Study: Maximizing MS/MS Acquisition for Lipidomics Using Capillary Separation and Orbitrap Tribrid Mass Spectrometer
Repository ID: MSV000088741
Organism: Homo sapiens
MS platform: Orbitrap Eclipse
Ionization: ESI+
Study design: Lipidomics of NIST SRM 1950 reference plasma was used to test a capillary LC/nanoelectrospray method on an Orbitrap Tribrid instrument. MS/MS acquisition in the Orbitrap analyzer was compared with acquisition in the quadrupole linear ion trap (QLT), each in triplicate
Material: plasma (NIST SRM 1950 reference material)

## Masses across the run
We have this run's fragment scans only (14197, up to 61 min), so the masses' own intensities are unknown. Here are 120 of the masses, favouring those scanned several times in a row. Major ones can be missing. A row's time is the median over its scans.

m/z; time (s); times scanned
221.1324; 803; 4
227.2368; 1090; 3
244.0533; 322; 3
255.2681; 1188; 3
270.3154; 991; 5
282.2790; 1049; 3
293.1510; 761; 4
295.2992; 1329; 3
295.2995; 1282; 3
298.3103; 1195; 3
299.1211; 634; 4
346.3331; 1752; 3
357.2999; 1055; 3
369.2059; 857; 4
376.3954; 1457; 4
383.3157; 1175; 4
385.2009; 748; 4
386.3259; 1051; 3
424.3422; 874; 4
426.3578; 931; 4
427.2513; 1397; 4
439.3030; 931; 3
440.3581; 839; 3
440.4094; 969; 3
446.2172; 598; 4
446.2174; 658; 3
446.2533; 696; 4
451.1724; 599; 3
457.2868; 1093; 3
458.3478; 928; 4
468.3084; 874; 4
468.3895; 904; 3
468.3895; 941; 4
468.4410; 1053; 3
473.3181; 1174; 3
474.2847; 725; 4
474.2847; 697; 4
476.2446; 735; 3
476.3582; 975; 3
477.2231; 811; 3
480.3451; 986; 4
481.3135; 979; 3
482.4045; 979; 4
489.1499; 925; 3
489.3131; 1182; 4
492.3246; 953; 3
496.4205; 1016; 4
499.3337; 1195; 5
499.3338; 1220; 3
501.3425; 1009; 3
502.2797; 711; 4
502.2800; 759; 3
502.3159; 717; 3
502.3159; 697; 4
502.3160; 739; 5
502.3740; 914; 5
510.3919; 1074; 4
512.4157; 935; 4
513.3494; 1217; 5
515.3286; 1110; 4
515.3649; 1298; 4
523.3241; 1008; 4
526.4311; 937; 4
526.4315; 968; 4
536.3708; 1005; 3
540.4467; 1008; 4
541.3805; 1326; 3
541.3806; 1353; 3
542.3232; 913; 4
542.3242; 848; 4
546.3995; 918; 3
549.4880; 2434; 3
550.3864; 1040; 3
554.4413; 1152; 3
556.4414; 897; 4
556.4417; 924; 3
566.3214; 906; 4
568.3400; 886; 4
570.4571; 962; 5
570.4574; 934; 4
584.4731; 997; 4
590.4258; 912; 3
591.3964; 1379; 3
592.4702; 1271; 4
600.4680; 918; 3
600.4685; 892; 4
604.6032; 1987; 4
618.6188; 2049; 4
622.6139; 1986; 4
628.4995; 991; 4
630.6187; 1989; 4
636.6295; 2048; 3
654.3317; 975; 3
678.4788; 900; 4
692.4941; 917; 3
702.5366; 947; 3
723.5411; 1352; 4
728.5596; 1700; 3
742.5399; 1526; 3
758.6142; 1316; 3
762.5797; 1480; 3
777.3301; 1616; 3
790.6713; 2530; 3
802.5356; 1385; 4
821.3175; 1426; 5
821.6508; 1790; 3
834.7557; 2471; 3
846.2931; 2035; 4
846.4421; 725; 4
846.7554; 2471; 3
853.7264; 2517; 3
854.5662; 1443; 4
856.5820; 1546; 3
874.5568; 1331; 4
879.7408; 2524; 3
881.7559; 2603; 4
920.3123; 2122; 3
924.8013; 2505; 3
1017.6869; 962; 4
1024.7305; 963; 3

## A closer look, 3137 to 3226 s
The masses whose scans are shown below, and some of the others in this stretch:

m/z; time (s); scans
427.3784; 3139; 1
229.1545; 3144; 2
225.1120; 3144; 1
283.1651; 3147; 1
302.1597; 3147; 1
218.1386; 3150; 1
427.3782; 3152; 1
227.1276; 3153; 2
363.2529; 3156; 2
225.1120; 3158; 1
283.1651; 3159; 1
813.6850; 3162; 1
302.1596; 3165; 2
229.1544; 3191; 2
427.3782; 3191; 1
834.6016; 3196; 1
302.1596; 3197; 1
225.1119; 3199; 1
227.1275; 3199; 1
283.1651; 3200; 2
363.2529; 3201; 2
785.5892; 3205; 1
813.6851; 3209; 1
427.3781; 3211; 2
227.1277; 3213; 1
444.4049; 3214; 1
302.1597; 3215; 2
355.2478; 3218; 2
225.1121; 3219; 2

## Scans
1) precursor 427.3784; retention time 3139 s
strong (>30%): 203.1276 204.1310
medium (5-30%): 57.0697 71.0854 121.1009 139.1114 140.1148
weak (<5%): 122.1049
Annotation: Likely formula C26H50O4 ([M+H]+, ion C26H51O4+). Class: Fatty Acyls.
Peak formulas, by exact mass: m/z 203.1276 C10H19O4+ | m/z 139.1114 C9H15O+ | m/z 121.1009 C9H13+ | m/z 71.0854 C5H11+ | m/z 57.0697 C4H9+

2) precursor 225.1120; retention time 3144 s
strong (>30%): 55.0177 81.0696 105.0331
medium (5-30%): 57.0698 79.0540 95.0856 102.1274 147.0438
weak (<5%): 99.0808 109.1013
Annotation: Likely formula C12H16O4 ([M+H]+, ion C12H17O4+).
Structure candidates for C12H16O4 [M+H]+, most likely first: (2-prop-2-enoyloxycyclohexyl) prop-2-enoate, C=CC(=O)OC1CCCCC1OC(=O)C=C: 0.10 | (4-prop-2-enoyloxycyclohexyl) prop-2-enoate, C=CC(=O)OC1CCC(OC(=O)C=C)CC1: 0.08 | (3-prop-2-enoyloxycyclohexyl) prop-2-enoate, C=CC(=O)OC1CCCC(OC(=O)C=C)C1: 0.03 | other: 0.79
Peak formulas, by exact mass: m/z 147.0438 C9H7O2+ | m/z 109.1013 C8H13+ (loss of C4H4O4) | m/z 105.0331 C7H5O+ (loss of C5H12O3) | m/z 99.0808 C6H11O+ (loss of C6H6O3) | m/z 95.0856 C7H11+ (loss of C5H6O4) | m/z 81.0696 C6H9+ (loss of C6H8O4) | m/z 79.0540 C6H7+ (loss of C6H10O4) | m/z 57.0698 C4H9+ (loss of C8H8O4) | m/z 55.0177 C3H3O+ (loss of C9H14O3)

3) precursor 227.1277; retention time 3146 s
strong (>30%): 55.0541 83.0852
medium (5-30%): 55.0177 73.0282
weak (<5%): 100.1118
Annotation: Likely formula C12H18O4 ([M+H]+, ion C12H19O4+).
Structure candidates for C12H18O4 [M+H]+, most likely first: 1,6-Bis(acryloyloxy)hexane, C=CC(=O)OCCCCCCOC(=O)C=C: 0.49 | (3-methyl-5-prop-2-enoyloxypentyl) prop-2-enoate, C=CC(=O)OCCC(C)CCOC(=O)C=C: 0.07 | 2-prop-2-enoyloxyhexyl prop-2-enoate, C=CC(=O)OCC(CCCC)OC(=O)C=C: 0.04 | 5-prop-2-enoyloxyhexyl prop-2-enoate, C=CC(=O)OCCCCC(C)OC(=O)C=C: 0.04 | other: 0.36
Peak formulas, by exact mass: m/z 83.0852 C6H11+ (loss of C6H8O4) | m/z 73.0282 C3H5O2+ (loss of C9H14O2) | m/z 55.0541 C4H7+ (loss of C8H12O4) | m/z 55.0177 C3H3O+ (loss of C9H16O3)

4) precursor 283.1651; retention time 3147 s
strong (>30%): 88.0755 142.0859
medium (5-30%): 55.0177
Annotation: Ion formula probably C14H23N2O4+.
Peak formulas, by exact mass: m/z 142.0859 C7H12NO2+ (loss of C7H11NO2) | m/z 88.0755 C4H10NO+ (loss of C10H13NO3) | m/z 55.0177 C3H3O+

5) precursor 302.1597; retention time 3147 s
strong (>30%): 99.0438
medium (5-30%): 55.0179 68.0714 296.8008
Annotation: The ion is C14H24NO6+.
Peak formulas, by exact mass: m/z 99.0438 C5H7O2+ | m/z 55.0179 C3H3O+

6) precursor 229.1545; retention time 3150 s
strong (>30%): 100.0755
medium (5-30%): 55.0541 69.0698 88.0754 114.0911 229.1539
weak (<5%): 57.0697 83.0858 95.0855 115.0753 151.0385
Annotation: Ion formula probably C11H21N2O3+.
Peak formulas, by exact mass: m/z 229.1539 C11H21N2O3+ (precursor) | m/z 115.0753 C6H11O2+ (loss of C5H10N2O) | m/z 114.0911 C6H12NO+ (loss of C5H9NO2) | m/z 100.0755 C5H10NO+ (loss of C6H11NO2) | m/z 95.0855 C7H11+ (loss of C4H10N2O3) | m/z 88.0754 C4H10NO+ (loss of C7H11NO2) | m/z 83.0858 C6H11+ (loss of C5H10N2O3) | m/z 69.0698 C5H9+ (loss of C6H12N2O3) | m/z 57.0697 C4H9+ (loss of C7H12N2O3) | m/z 55.0541 C4H7+ (loss of C7H14N2O3)

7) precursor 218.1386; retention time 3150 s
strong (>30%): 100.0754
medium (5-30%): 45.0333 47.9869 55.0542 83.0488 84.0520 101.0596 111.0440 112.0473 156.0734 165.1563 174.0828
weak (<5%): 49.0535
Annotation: The ion is C10H20NO4+.
Peak formulas, by exact mass: m/z 111.0440 C6H7O2+ | m/z 101.0596 C5H9O2+ (loss of C5H11NO2) | m/z 100.0754 C5H10NO+ (loss of C5H10O3) | m/z 83.0488 C5H7O+ (loss of C5H13NO3) | m/z 55.0542 C4H7+ (loss of C6H13NO4) | m/z 45.0333 C2H5O+ (loss of C8H15NO3)

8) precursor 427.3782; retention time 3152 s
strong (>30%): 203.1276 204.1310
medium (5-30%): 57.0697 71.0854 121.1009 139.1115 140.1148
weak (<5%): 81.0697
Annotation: Likely formula C26H50O4 ([M+H]+, ion C26H51O4+).
Peak formulas, by exact mass: m/z 203.1276 C10H19O4+ | m/z 139.1115 C9H15O+ | m/z 121.1009 C9H13+ | m/z 81.0697 C6H9+ | m/z 71.0854 C5H11+ | m/z 57.0697 C4H9+

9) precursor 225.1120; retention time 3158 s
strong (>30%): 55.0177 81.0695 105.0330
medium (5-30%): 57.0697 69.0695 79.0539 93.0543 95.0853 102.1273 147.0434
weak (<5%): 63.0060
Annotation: Likely formula C12H16O4 ([M+H]+, ion C12H17O4+).
Structure candidates for C12H16O4 [M+H]+, most likely first: (2-prop-2-enoyloxycyclohexyl) prop-2-enoate, C=CC(=O)OC1CCCCC1OC(=O)C=C: 0.10 | (4-prop-2-enoyloxycyclohexyl) prop-2-enoate, C=CC(=O)OC1CCC(OC(=O)C=C)CC1: 0.08 | (3-prop-2-enoyloxycyclohexyl) prop-2-enoate, C=CC(=O)OC1CCCC(OC(=O)C=C)C1: 0.03 | other: 0.79
Peak formulas, by exact mass: m/z 147.0434 C9H7O2+ | m/z 105.0330 C7H5O+ (loss of C5H12O3) | m/z 95.0853 C7H11+ (loss of C5H6O4) | m/z 93.0543 C3H9O3+ (loss of C9H8O) | m/z 81.0695 C6H9+ (loss of C6H8O4) | m/z 79.0539 C6H7+ (loss of C6H10O4) | m/z 69.0695 C5H9+ (loss of C7H8O4) | m/z 57.0697 C4H9+ (loss of C8H8O4) | m/z 55.0177 C3H3O+ (loss of C9H14O3)

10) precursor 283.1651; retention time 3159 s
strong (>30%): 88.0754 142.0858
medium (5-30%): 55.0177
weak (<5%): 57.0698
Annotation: Ion formula probably C14H23N2O4+.
Peak formulas, by exact mass: m/z 142.0858 C7H12NO2+ (loss of C7H11NO2) | m/z 88.0754 C4H10NO+ (loss of C10H13NO3) | m/z 57.0698 C4H9+ | m/z 55.0177 C3H3O+

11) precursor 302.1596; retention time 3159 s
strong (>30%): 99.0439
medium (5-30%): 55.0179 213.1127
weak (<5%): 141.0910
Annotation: Likely formula C14H20O6 ([M+NH4]+, ion C14H24NO6+).
Peak formulas, by exact mass: m/z 141.0910 C8H13O2+ (loss of C6H11NO4) | m/z 99.0439 C5H7O2+ | m/z 55.0179 C3H3O+

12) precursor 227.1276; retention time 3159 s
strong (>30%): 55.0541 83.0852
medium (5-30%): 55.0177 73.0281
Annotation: Likely formula C12H18O4 ([M+H]+, ion C12H19O4+).
Structure candidates for C12H18O4 [M+H]+, most likely first: 1,6-Bis(acryloyloxy)hexane, C=CC(=O)OCCCCCCOC(=O)C=C: 0.49 | (3-methyl-5-prop-2-enoyloxypentyl) prop-2-enoate, C=CC(=O)OCCC(C)CCOC(=O)C=C: 0.07 | 2-prop-2-enoyloxyhexyl prop-2-enoate, C=CC(=O)OCC(CCCC)OC(=O)C=C: 0.04 | 5-prop-2-enoyloxyhexyl prop-2-enoate, C=CC(=O)OCCCCC(C)OC(=O)C=C: 0.04 | other: 0.36
Peak formulas, by exact mass: m/z 83.0852 C6H11+ (loss of C6H8O4) | m/z 73.0281 C3H5O2+ (loss of C9H14O2) | m/z 55.0541 C4H7+ (loss of C8H12O4) | m/z 55.0177 C3H3O+ (loss of C9H16O3)

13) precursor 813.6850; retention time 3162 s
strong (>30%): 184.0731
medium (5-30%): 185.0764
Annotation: sphingomyelin; SM 42:2;O2; C47H93N2O6P; [M+H]+.
Peak formulas, by exact mass: m/z 184.0731 C5H15NO4P+

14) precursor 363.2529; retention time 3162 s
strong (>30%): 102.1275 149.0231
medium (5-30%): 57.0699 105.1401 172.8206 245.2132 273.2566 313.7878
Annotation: The ion is C22H35O4+.
Structure candidates for C22H34O4 [M+H]+, most likely first: Diisoheptyl phthalate, CC(C)CCCCOC(=O)c1ccccc1C(=O)OCCCCC(C)C: 0.22 | Diheptyl phthalate, CCCCCCCOC(=O)c1ccccc1C(=O)OCCCCCCC: 0.12 | 2-(12-methyltridecoxycarbonyl)benzoic acid, CC(C)CCCCCCCCCCCOC(=O)c1ccccc1C(=O)O: 0.04 | other: 0.62
Peak formulas, by exact mass: m/z 273.2566 C20H33+ (loss of C2H2O4) | m/z 149.0231 C8H5O3+ | m/z 57.0699 C4H9+

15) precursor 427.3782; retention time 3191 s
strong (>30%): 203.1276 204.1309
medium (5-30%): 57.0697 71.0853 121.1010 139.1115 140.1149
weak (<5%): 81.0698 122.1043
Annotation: Likely formula C26H50O4 ([M+H]+, ion C26H51O4+).
Peak formulas, by exact mass: m/z 203.1276 C10H19O4+ | m/z 139.1115 C9H15O+ | m/z 121.1010 C9H13+ | m/z 81.0698 C6H9+ | m/z 71.0853 C5H11+ | m/z 57.0697 C4H9+

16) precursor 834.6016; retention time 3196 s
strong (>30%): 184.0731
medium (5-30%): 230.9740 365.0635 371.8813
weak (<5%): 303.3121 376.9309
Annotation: [M+H]+ of PC 40:6, C48H84NO8P (rule-based lipid annotation).
Peak formulas, by exact mass: m/z 184.0731 C5H15NO4P+

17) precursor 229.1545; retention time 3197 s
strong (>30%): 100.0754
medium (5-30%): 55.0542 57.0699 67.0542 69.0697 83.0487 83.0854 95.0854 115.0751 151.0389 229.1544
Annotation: Ion formula probably C11H21N2O3+.
Peak formulas, by exact mass: m/z 229.1544 C11H21N2O3+ (precursor) | m/z 115.0751 C6H11O2+ (loss of C5H10N2O) | m/z 100.0754 C5H10NO+ (loss of C6H11NO2) | m/z 95.0854 C7H11+ (loss of C4H10N2O3) | m/z 83.0854 C6H11+ (loss of C5H10N2O3) | m/z 83.0487 C5H7O+ (loss of C6H14N2O2) | m/z 69.0697 C5H9+ (loss of C6H12N2O3) | m/z 67.0542 C5H7+ (loss of C6H14N2O3) | m/z 57.0699 C4H9+ (loss of C7H12N2O3) | m/z 55.0542 C4H7+ (loss of C7H14N2O3)

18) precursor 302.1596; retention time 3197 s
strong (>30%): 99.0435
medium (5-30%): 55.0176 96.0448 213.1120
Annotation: Likely formula C14H20O6 ([M+NH4]+, ion C14H24NO6+).
Peak formulas, by exact mass: m/z 213.1120 C11H17O4+ (loss of C3H7NO2) | m/z 99.0435 C5H7O2+ | m/z 55.0176 C3H3O+

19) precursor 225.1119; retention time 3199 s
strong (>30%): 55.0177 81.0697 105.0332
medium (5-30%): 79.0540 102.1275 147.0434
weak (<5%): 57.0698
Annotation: Likely formula C12H16O4 ([M+H]+, ion C12H17O4+).
Structure candidates for C12H16O4 [M+H]+, most likely first: (2-prop-2-enoyloxycyclohexyl) prop-2-enoate, C=CC(=O)OC1CCCCC1OC(=O)C=C: 0.10 | (4-prop-2-enoyloxycyclohexyl) prop-2-enoate, C=CC(=O)OC1CCC(OC(=O)C=C)CC1: 0.08 | (3-prop-2-enoyloxycyclohexyl) prop-2-enoate, C=CC(=O)OC1CCCC(OC(=O)C=C)C1: 0.03 | other: 0.79
Peak formulas, by exact mass: m/z 147.0434 C9H7O2+ | m/z 105.0332 C7H5O+ (loss of C5H12O3) | m/z 81.0697 C6H9+ (loss of C6H8O4) | m/z 79.0540 C6H7+ (loss of C6H10O4) | m/z 57.0698 C4H9+ (loss of C8H8O4) | m/z 55.0177 C3H3O+ (loss of C9H14O3)

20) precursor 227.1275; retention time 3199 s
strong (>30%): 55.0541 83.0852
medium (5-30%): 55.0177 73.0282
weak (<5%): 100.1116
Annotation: Likely formula C12H18O4 ([M+H]+, ion C12H19O4+).
Structure candidates for C12H18O4 [M+H]+, most likely first: 1,6-Bis(acryloyloxy)hexane, C=CC(=O)OCCCCCCOC(=O)C=C: 0.49 | (3-methyl-5-prop-2-enoyloxypentyl) prop-2-enoate, C=CC(=O)OCCC(C)CCOC(=O)C=C: 0.07 | 2-prop-2-enoyloxyhexyl prop-2-enoate, C=CC(=O)OCC(CCCC)OC(=O)C=C: 0.04 | 5-prop-2-enoyloxyhexyl prop-2-enoate, C=CC(=O)OCCCCC(C)OC(=O)C=C: 0.04 | other: 0.36
Peak formulas, by exact mass: m/z 83.0852 C6H11+ (loss of C6H8O4) | m/z 73.0282 C3H5O2+ (loss of C9H14O2) | m/z 55.0541 C4H7+ (loss of C8H12O4) | m/z 55.0177 C3H3O+ (loss of C9H16O3)

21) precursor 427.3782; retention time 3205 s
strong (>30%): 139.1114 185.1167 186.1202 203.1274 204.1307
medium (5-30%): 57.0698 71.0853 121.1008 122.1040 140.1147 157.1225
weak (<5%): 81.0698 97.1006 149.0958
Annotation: Likely formula C26H50O4 ([M+H]+, ion C26H51O4+). Class: Fatty Acyls.
Structure candidates for C26H50O4 [M+H]+, most likely first: bis (2ethylhexyl) sebacate, CCCCC(CC)COC(=O)CCCCCCCCC(=O)OCC(CC)CCCC: 0.10 | Dioctyl sebacate, CCCCCCCCOC(=O)CCCCCCCCC(=O)OCCCCCCCC: 0.10 | bis(6-methylheptyl) decanedioate, CC(C)CCCCCOC(=O)CCCCCCCCC(=O)OCCCCCC(C)C: 0.03 | other: 0.77
Peak formulas, by exact mass: m/z 203.1274 C10H19O4+ | m/z 185.1167 C10H17O3+ | m/z 157.1225 C9H17O2+ | m/z 149.0958 C10H13O+ | m/z 139.1114 C9H15O+ | m/z 121.1008 C9H13+ | m/z 97.1006 C7H13+ | m/z 81.0698 C6H9+ | m/z 71.0853 C5H11+ | m/z 57.0698 C4H9+

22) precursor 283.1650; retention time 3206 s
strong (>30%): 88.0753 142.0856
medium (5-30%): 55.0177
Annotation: Ion formula probably C14H23N2O4+.
Peak formulas, by exact mass: m/z 142.0856 C7H12NO2+ (loss of C7H11NO2) | m/z 88.0753 C4H10NO+ (loss of C10H13NO3) | m/z 55.0177 C3H3O+

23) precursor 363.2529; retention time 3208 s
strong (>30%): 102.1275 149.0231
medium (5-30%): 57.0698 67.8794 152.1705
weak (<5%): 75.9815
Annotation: The ion is C22H35O4+.
Structure candidates for C22H34O4 [M+H]+, most likely first: Diisoheptyl phthalate, CC(C)CCCCOC(=O)c1ccccc1C(=O)OCCCCC(C)C: 0.22 | Diheptyl phthalate, CCCCCCCOC(=O)c1ccccc1C(=O)OCCCCCCC: 0.13 | other: 0.65
Peak formulas, by exact mass: m/z 149.0231 C8H5O3+ | m/z 57.0698 C4H9+

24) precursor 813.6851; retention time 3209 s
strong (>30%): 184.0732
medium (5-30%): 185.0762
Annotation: [M+H]+ of SM 42:2;O2, C47H93N2O6P (rule-based lipid annotation).
Peak formulas, by exact mass: m/z 184.0732 C5H15NO4P+

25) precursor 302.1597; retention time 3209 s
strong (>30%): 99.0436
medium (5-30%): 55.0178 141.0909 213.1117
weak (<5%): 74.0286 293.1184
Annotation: Likely formula C14H20O6 ([M+NH4]+, ion C14H24NO6+).
Peak formulas, by exact mass: m/z 213.1117 C11H17O4+ (loss of C3H7NO2) | m/z 141.0909 C8H13O2+ (loss of C6H11NO4) | m/z 99.0436 C5H7O2+ | m/z 55.0178 C3H3O+

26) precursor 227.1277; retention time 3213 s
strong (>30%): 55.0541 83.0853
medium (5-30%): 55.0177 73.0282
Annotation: Likely formula C12H18O4 ([M+H]+, ion C12H19O4+).
Structure candidates for C12H18O4 [M+H]+, most likely first: 1,6-Bis(acryloyloxy)hexane, C=CC(=O)OCCCCCCOC(=O)C=C: 0.49 | (3-methyl-5-prop-2-enoyloxypentyl) prop-2-enoate, C=CC(=O)OCCC(C)CCOC(=O)C=C: 0.07 | 2-prop-2-enoyloxyhexyl prop-2-enoate, C=CC(=O)OCC(CCCC)OC(=O)C=C: 0.04 | 5-prop-2-enoyloxyhexyl prop-2-enoate, C=CC(=O)OCCCCC(C)OC(=O)C=C: 0.04 | other: 0.36
Peak formulas, by exact mass: m/z 83.0853 C6H11+ (loss of C6H8O4) | m/z 73.0282 C3H5O2+ (loss of C9H14O2) | m/z 55.0541 C4H7+ (loss of C8H12O4) | m/z 55.0177 C3H3O+ (loss of C9H16O3)

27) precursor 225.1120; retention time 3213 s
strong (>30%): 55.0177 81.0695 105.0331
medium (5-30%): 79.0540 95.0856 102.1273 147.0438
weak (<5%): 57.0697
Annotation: Likely formula C12H16O4 ([M+H]+, ion C12H17O4+).
Structure candidates for C12H16O4 [M+H]+, most likely first: (2-prop-2-enoyloxycyclohexyl) prop-2-enoate, C=CC(=O)OC1CCCCC1OC(=O)C=C: 0.10 | (4-prop-2-enoyloxycyclohexyl) prop-2-enoate, C=CC(=O)OC1CCC(OC(=O)C=C)CC1: 0.08 | (3-prop-2-enoyloxycyclohexyl) prop-2-enoate, C=CC(=O)OC1CCCC(OC(=O)C=C)C1: 0.03 | other: 0.79
Peak formulas, by exact mass: m/z 147.0438 C9H7O2+ | m/z 105.0331 C7H5O+ (loss of C5H12O3) | m/z 95.0856 C7H11+ (loss of C5H6O4) | m/z 81.0695 C6H9+ (loss of C6H8O4) | m/z 79.0540 C6H7+ (loss of C6H10O4) | m/z 57.0697 C4H9+ (loss of C8H8O4) | m/z 55.0177 C3H3O+ (loss of C9H14O3)

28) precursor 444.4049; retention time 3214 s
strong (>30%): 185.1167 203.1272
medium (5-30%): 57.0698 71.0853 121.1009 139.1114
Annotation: Likely formula C26H50O4 ([M+NH4]+, ion C26H54NO4+).
Structure candidates for C26H50O4 [M+NH4]+, most likely first: bis (2ethylhexyl) sebacate, CCCCC(CC)COC(=O)CCCCCCCCC(=O)OCC(CC)CCCC: 0.22 | Dioctyl sebacate, CCCCCCCCOC(=O)CCCCCCCCC(=O)OCCCCCCCC: 0.08 | other: 0.70
Peak formulas, by exact mass: m/z 203.1272 C10H19O4+ | m/z 185.1167 C10H17O3+ | m/z 139.1114 C9H15O+ | m/z 121.1009 C9H13+ | m/z 71.0853 C5H11+ | m/z 57.0698 C4H9+

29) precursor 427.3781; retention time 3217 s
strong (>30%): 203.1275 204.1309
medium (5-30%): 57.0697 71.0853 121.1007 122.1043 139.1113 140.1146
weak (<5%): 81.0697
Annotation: Likely formula C26H50O4 ([M+H]+, ion C26H51O4+).
Peak formulas, by exact mass: m/z 203.1275 C10H19O4+ | m/z 139.1113 C9H15O+ | m/z 121.1007 C9H13+ | m/z 81.0697 C6H9+ | m/z 71.0853 C5H11+ | m/z 57.0697 C4H9+

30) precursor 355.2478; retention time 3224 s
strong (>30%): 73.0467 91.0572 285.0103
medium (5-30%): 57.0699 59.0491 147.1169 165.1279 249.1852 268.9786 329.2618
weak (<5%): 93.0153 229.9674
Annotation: Likely siloxane background ion.

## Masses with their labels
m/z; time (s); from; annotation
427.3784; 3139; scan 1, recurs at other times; probably C26H50O4 [M+H]+ (perhaps background, or a peak's tail)
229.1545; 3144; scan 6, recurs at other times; tentatively C11H21N2O3+ (perhaps background, or a peak's tail)
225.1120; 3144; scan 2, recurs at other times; probably C12H16O4 [M+H]+ (perhaps background, or a peak's tail)
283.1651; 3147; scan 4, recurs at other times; tentatively C14H23N2O4+ (perhaps background, or a peak's tail)
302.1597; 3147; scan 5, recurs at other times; C14H24NO6+ (perhaps background, or a peak's tail)
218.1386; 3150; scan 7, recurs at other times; C10H20NO4+ (perhaps background, or a peak's tail)
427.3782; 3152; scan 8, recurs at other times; probably C26H50O4 [M+H]+ (perhaps background, or a peak's tail)
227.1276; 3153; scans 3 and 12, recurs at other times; probably C12H18O4 [M+H]+ (perhaps background, or a peak's tail)
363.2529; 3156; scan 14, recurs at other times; C22H35O4+ (perhaps background, or a peak's tail)
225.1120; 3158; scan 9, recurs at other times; probably C12H16O4 [M+H]+ (perhaps background, or a peak's tail)
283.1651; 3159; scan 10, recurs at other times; tentatively C14H23N2O4+ (perhaps background, or a peak's tail)
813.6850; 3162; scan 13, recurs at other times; SM 42:2;O2, C47H93N2O6P [M+H]+ (perhaps background, or a peak's tail)
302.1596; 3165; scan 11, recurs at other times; probably C14H20O6 [M+NH4]+ (perhaps background, or a peak's tail)
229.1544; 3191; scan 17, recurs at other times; tentatively C11H21N2O3+ (perhaps background, or a peak's tail)
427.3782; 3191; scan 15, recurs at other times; probably C26H50O4 [M+H]+ (perhaps background, or a peak's tail)
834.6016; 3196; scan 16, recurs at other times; PC 40:6, C48H84NO8P [M+H]+ (perhaps background, or a peak's tail)
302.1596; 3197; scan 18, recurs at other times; probably C14H20O6 [M+NH4]+ (perhaps background, or a peak's tail)
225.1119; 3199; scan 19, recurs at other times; probably C12H16O4 [M+H]+ (perhaps background, or a peak's tail)
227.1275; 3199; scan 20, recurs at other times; probably C12H18O4 [M+H]+ (perhaps background, or a peak's tail)
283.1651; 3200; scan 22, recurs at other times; tentatively C14H23N2O4+ (perhaps background, or a peak's tail)
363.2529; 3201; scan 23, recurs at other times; C22H35O4+ (perhaps background, or a peak's tail)
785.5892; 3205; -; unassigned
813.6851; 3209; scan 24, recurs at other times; SM 42:2;O2, C47H93N2O6P [M+H]+ (perhaps background, or a peak's tail)
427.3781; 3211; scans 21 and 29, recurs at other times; probably C26H50O4 [M+H]+ (perhaps background, or a peak's tail)
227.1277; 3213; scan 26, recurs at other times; probably C12H18O4 [M+H]+ (perhaps background, or a peak's tail)
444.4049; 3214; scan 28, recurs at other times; probably C26H50O4 [M+NH4]+ (perhaps background, or a peak's tail)
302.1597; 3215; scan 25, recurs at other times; probably C14H20O6 [M+NH4]+ (perhaps background, or a peak's tail)
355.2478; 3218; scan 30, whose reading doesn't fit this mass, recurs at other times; unassigned (perhaps background, or a peak's tail)
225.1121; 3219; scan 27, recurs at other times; probably C12H16O4 [M+H]+ (perhaps background, or a peak's tail)